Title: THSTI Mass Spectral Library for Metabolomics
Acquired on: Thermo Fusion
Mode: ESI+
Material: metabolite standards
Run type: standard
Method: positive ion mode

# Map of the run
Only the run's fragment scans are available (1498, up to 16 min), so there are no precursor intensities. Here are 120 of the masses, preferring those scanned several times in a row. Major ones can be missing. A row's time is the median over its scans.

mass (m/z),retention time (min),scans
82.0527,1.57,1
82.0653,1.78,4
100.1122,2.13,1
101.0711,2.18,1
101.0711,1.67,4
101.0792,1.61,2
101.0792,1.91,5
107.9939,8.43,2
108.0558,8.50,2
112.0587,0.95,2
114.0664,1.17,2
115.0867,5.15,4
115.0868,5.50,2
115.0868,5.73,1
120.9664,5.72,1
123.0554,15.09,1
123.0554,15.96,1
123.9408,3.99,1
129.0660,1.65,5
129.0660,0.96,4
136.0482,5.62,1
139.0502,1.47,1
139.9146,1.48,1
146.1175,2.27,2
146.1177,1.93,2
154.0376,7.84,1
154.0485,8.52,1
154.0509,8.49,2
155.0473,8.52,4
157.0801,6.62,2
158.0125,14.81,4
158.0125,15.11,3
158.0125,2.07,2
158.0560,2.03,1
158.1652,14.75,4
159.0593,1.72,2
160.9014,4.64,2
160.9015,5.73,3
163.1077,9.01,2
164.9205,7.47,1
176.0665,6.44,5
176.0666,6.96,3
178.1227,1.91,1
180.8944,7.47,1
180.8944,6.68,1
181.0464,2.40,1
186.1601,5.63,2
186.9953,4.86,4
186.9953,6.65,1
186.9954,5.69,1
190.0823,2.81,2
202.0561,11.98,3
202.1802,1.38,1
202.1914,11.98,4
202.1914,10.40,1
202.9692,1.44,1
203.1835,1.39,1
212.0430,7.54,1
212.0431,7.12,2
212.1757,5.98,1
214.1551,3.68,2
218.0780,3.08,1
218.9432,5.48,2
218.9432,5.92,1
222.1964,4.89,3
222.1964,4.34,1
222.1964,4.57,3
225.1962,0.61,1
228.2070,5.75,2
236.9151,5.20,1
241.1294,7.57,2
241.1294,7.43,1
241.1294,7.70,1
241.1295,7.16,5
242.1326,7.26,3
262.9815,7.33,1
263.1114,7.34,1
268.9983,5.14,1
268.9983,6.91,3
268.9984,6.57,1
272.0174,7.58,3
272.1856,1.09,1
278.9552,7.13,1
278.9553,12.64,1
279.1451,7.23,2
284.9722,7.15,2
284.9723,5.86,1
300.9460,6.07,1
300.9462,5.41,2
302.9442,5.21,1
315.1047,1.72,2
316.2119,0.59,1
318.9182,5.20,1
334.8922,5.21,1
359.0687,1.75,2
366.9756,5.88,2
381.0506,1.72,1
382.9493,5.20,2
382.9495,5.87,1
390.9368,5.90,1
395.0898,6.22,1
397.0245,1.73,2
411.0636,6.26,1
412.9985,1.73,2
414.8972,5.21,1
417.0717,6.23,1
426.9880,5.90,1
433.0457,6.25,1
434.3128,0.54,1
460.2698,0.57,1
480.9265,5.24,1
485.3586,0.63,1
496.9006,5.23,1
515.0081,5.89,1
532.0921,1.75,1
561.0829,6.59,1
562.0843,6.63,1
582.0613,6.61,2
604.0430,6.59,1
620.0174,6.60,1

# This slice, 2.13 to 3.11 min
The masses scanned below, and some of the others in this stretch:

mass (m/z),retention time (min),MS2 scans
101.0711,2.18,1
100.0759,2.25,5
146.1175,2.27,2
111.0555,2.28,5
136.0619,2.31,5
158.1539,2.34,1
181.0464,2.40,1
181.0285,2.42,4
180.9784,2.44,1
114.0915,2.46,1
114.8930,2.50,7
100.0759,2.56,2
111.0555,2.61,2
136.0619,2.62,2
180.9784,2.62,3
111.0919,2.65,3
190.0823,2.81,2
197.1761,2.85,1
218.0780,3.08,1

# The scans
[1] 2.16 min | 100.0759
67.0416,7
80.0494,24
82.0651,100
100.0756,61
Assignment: The ion is C5H10NO+. Estimated probability 1.00.
Candidates for C5H9NO [M+H]+, with the chance of each: 2,3,4,5-tetrahydropyridin-3-ol, OC1CCC=NC1, p=0.14; 2-(prop-2-ynylamino)ethanol, C#CCNCCO, p=0.05; 3,4-dihydro-2H-pyrrol-2-ylmethanol, OCC1CCC=N1, p=0.03; something else, p=0.78
Annotated peaks: 100.0756 C5H10NO+ precursor; 82.0651 C5H8N+ (H2O lost)

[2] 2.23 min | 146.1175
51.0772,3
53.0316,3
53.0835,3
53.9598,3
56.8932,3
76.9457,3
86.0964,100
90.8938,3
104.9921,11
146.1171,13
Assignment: The ion is C7H16NO2+. Estimated probability 0.98. Likely class: Carboxylic acids and derivatives.
Annotated peaks: 146.1171 C7H16NO2+ precursor; 86.0964 C5H12N+ (C2H4O2 lost)

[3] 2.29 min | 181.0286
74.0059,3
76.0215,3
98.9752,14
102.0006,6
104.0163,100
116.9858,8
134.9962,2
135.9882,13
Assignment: Likely inorganic or metal-containing ion. A better scan would help confirm this. Estimated probability 0.78.

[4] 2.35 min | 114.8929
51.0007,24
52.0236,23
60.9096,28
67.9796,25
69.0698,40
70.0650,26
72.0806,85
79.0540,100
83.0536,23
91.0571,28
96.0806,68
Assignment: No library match. No formula scored well.

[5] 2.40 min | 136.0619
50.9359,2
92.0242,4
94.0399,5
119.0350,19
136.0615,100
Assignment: The ion is C5H6N5+. Estimated probability 1.00.
Annotated peaks: 136.0615 C5H6N5+ precursor; 119.0350 C5H3N4+ (NH3 lost); 94.0399 C4H4N3+ (CH2N2 lost); 92.0242 C4H2N3+ (CH4N2 lost)

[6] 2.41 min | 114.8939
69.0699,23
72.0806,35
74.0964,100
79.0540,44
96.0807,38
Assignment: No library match. No formula scored well.

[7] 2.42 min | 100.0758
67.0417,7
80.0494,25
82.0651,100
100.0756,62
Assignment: The ion is C5H10NO+. Estimated probability 1.00.
Candidates for C5H9NO [M+H]+, with the chance of each: 2,3,4,5-tetrahydropyridin-3-ol, OC1CCC=NC1, p=0.14; 2-(prop-2-ynylamino)ethanol, C#CCNCCO, p=0.05; 3,4-dihydro-2H-pyrrol-2-ylmethanol, OCC1CCC=N1, p=0.03; something else, p=0.78
Annotated peaks: 100.0756 C5H10NO+ precursor; 82.0651 C5H8N+ (H2O lost)

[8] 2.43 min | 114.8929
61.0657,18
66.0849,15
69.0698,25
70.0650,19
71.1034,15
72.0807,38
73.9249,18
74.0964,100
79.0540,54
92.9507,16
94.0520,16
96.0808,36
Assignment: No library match. No formula scored well.

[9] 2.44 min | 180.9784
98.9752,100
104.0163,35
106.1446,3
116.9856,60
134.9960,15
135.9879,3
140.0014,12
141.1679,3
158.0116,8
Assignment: Likely inorganic or metal-containing ion. Estimated probability 0.80.

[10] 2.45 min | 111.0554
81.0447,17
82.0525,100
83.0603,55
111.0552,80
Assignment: Likely formula C5H6N2O ([M+H]+, ion C5H7N2O+). Estimated probability 1.00. Likely class: Azoles.
Candidates for C5H6N2O [M+H]+, with the chance of each: Imidazole-4-acetaldehyde, O=CCc1c[nH]cn1, p=0.54; something else, p=0.46
Annotated peaks: 111.0552 C5H7N2O+ precursor; 83.0603 C4H7N2+ (CO lost); 81.0447 C4H5N2+ (CH2O lost)

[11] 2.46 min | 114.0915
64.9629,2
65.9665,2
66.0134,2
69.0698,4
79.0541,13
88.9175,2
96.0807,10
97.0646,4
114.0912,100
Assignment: The ion is C6H12NO+. Estimated probability 1.00.
Annotated peaks: 114.0912 C6H12NO+ precursor; 97.0646 C6H9O+ (NH3 lost); 96.0807 C6H10N+ (H2O lost); 79.0541 C6H7+ (H2O + NH3 lost); 69.0698 C5H9+ (CH3NO lost)

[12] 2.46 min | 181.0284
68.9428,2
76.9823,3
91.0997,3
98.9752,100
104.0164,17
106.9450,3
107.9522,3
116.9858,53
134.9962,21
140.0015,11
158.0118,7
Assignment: Likely inorganic or metal-containing ion. Estimated probability 0.80.

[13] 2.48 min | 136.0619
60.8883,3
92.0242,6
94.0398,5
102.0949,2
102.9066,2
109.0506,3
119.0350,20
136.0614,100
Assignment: The ion is C5H6N5+. Estimated probability 1.00. Likely class: Imidazopyrimidines.
Annotated peaks: 136.0614 C5H6N5+ precursor; 119.0350 C5H3N4+ (NH3 lost); 109.0506 C4H5N4+ (HCN lost); 94.0398 C4H4N3+ (CH2N2 lost); 92.0242 C4H2N3+ (CH4N2 lost)

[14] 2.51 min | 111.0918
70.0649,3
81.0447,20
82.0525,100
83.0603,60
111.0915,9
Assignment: The ion is C6H11N2+. Estimated probability 1.00.
Annotated peaks: 111.0915 C6H11N2+ precursor; 83.0603 C4H7N2+ (C2H4 lost); 81.0447 C4H5N2+ (C2H6 lost)

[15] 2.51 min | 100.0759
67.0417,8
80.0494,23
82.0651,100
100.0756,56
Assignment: The ion is C5H10NO+. Estimated probability 1.00.
Candidates for C5H9NO [M+H]+, with the chance of each: 2,3,4,5-tetrahydropyridin-3-ol, OC1CCC=NC1, p=0.14; 2-(prop-2-ynylamino)ethanol, C#CCNCCO, p=0.05; 3,4-dihydro-2H-pyrrol-2-ylmethanol, OCC1CCC=N1, p=0.03; something else, p=0.78
Annotated peaks: 100.0756 C5H10NO+ precursor; 82.0651 C5H8N+ (H2O lost)

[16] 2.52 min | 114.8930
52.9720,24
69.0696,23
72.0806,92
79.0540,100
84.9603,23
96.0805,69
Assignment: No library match. No formula scored well.

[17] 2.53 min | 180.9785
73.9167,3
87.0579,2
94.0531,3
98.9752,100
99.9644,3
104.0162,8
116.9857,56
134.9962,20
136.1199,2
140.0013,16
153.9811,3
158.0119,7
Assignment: Likely inorganic or metal-containing ion. Estimated probability 0.80.

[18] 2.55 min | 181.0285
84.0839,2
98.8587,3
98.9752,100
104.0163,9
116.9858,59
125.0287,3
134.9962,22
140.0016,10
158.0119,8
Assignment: Likely calcium adduct ion: CaC6H9N2O2+. Estimated probability 0.89.

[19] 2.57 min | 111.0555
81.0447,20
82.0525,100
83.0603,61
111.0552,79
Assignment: Likely formula C5H6N2O ([M+H]+, ion C5H7N2O+). Estimated probability 1.00. Likely class: Azoles.
Candidates for C5H6N2O [M+H]+, with the chance of each: Imidazole-4-acetaldehyde, O=CCc1c[nH]cn1, p=0.54; something else, p=0.46
Annotated peaks: 111.0552 C5H7N2O+ precursor; 83.0603 C4H7N2+ (CO lost); 81.0447 C4H5N2+ (CH2O lost)

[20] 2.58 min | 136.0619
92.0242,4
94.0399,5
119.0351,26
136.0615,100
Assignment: The ion is C5H6N5+. Estimated probability 1.00.
Annotated peaks: 136.0615 C5H6N5+ precursor; 119.0351 C5H3N4+ (NH3 lost); 94.0399 C4H4N3+ (CH2N2 lost); 92.0242 C4H2N3+ (CH4N2 lost)

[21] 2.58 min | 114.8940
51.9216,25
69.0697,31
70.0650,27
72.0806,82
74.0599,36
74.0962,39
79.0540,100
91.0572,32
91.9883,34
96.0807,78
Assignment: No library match. No formula scored well.

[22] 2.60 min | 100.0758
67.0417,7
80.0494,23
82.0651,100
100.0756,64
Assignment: The ion is C5H10NO+. Estimated probability 1.00.
Candidates for C5H9NO [M+H]+, with the chance of each: 2,3,4,5-tetrahydropyridin-3-ol, OC1CCC=NC1, p=0.14; 2-(prop-2-ynylamino)ethanol, C#CCNCCO, p=0.05; 3,4-dihydro-2H-pyrrol-2-ylmethanol, OCC1CCC=N1, p=0.03; something else, p=0.78
Annotated peaks: 100.0756 C5H10NO+ precursor; 82.0651 C5H8N+ (H2O lost)

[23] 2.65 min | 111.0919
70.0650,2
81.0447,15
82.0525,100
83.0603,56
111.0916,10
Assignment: The ion is C6H11N2+. Estimated probability 1.00.
Annotated peaks: 111.0916 C6H11N2+ precursor; 83.0603 C4H7N2+ (C2H4 lost); 81.0447 C4H5N2+ (C2H6 lost)

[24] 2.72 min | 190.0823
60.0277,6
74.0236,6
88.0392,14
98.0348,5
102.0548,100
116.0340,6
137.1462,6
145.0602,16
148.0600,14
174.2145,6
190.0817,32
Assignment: Likely formula C6H11N3O4 ([M+H]+, ion C6H12N3O4+). Estimated probability 0.91. Likely class: Carboxylic acids and derivatives.
Candidates for C6H11N3O4 [M+H]+, with the chance of each: 2-Guanidinopentanedioic acid, NC(N)=NC(CCC(=O)O)C(=O)O, p=0.12; COC(=O)CC(NC(=N)N)C(=O)O (in silico), p=0.06; something else, p=0.82
Annotated peaks: 190.0817 C6H12N3O4+ precursor; 148.0600 C5H10NO4+ (CH2N2 lost); 145.0602 C5H9N2O3+ (CH3NO lost); 116.0340 C4H6NO3+ (C2H6N2O lost); 102.0548 C4H8NO2+ (C2H4N2O2 lost); 98.0348 C3H4N3O+ (C3H8O3 lost); 88.0392 C3H6NO2+ (C3H6N2O2 lost); 74.0236 C2H4NO2+ (C4H8N2O2 lost)

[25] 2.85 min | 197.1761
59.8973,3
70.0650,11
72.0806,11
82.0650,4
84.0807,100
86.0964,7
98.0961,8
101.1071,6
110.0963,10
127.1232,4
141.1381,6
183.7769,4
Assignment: Likely formula C10H20N4 ([M+H]+, ion C10H21N4+). Estimated probability 0.71.
Candidates for C10H20N4 [M+H]+, with the chance of each: N#CCN1CCCNCCNCCC1 (in silico), p=0.09; 1,4,8,11-tetrazacyclotetradeca-4,11-diene, C1=NCCNCCC=NCCNCC1, p=0.06; 1,5,9-triazacyclododecane-2-carbonitrile, N#CC1CCNCCCNCCCN1, p=0.04; something else, p=0.81
Annotated peaks: 141.1381 C8H17N2+ (C2H4N2 lost); 127.1232 C7H15N2+ (C3H6N2 lost); 110.0963 C7H12N+ (C3H9N3 lost); 101.1071 C5H13N2+ (C5H8N2 lost); 98.0961 C6H12N+ (C4H9N3 lost); 86.0964 C5H12N+ (C5H9N3 lost); 84.0807 C5H10N+ (C5H11N3 lost); 82.0650 C5H8N+ (C5H13N3 lost); 72.0806 C4H10N+ (C6H11N3 lost); 70.0650 C4H8N+ (C6H13N3 lost)

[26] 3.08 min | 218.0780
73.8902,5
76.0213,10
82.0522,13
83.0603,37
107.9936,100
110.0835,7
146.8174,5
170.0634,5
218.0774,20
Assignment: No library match. Tentative formulas, best first: C8H16N3S2+ 0.29. Fragments with one fitting formula: 83.0603 C4H7N2+.

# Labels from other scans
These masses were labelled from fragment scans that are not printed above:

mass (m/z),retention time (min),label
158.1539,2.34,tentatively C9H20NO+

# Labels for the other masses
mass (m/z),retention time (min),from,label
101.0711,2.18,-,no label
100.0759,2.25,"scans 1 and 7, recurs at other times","C5H10NO+ (perhaps background, or a peak's tail)"
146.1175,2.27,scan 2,C7H16NO2+
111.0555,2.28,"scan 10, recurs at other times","probably C5H6N2O [M+H]+ (perhaps background, or a peak's tail)"
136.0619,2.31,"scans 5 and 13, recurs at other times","C5H6N5+ (perhaps background, or a peak's tail)"
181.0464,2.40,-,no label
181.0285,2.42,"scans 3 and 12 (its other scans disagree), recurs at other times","probably an inorganic or metal-containing ion (perhaps background, or a peak's tail)"
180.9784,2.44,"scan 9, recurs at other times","probably an inorganic or metal-containing ion (perhaps background, or a peak's tail)"
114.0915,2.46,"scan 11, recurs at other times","C6H12NO+ (perhaps background, or a peak's tail)"
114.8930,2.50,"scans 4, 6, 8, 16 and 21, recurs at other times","no label (perhaps background, or a peak's tail)"
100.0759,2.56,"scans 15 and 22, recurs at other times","C5H10NO+ (perhaps background, or a peak's tail)"
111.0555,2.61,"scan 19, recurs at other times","probably C5H6N2O [M+H]+ (perhaps background, or a peak's tail)"
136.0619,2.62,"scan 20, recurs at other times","C5H6N5+ (perhaps background, or a peak's tail)"
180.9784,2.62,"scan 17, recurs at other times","probably an inorganic or metal-containing ion (perhaps background, or a peak's tail)"
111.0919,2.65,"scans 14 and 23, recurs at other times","C6H11N2+ (perhaps background, or a peak's tail)"
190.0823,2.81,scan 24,probably C6H11N3O4 [M+H]+
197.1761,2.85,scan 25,probably C10H20N4 [M+H]+
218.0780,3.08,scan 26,no label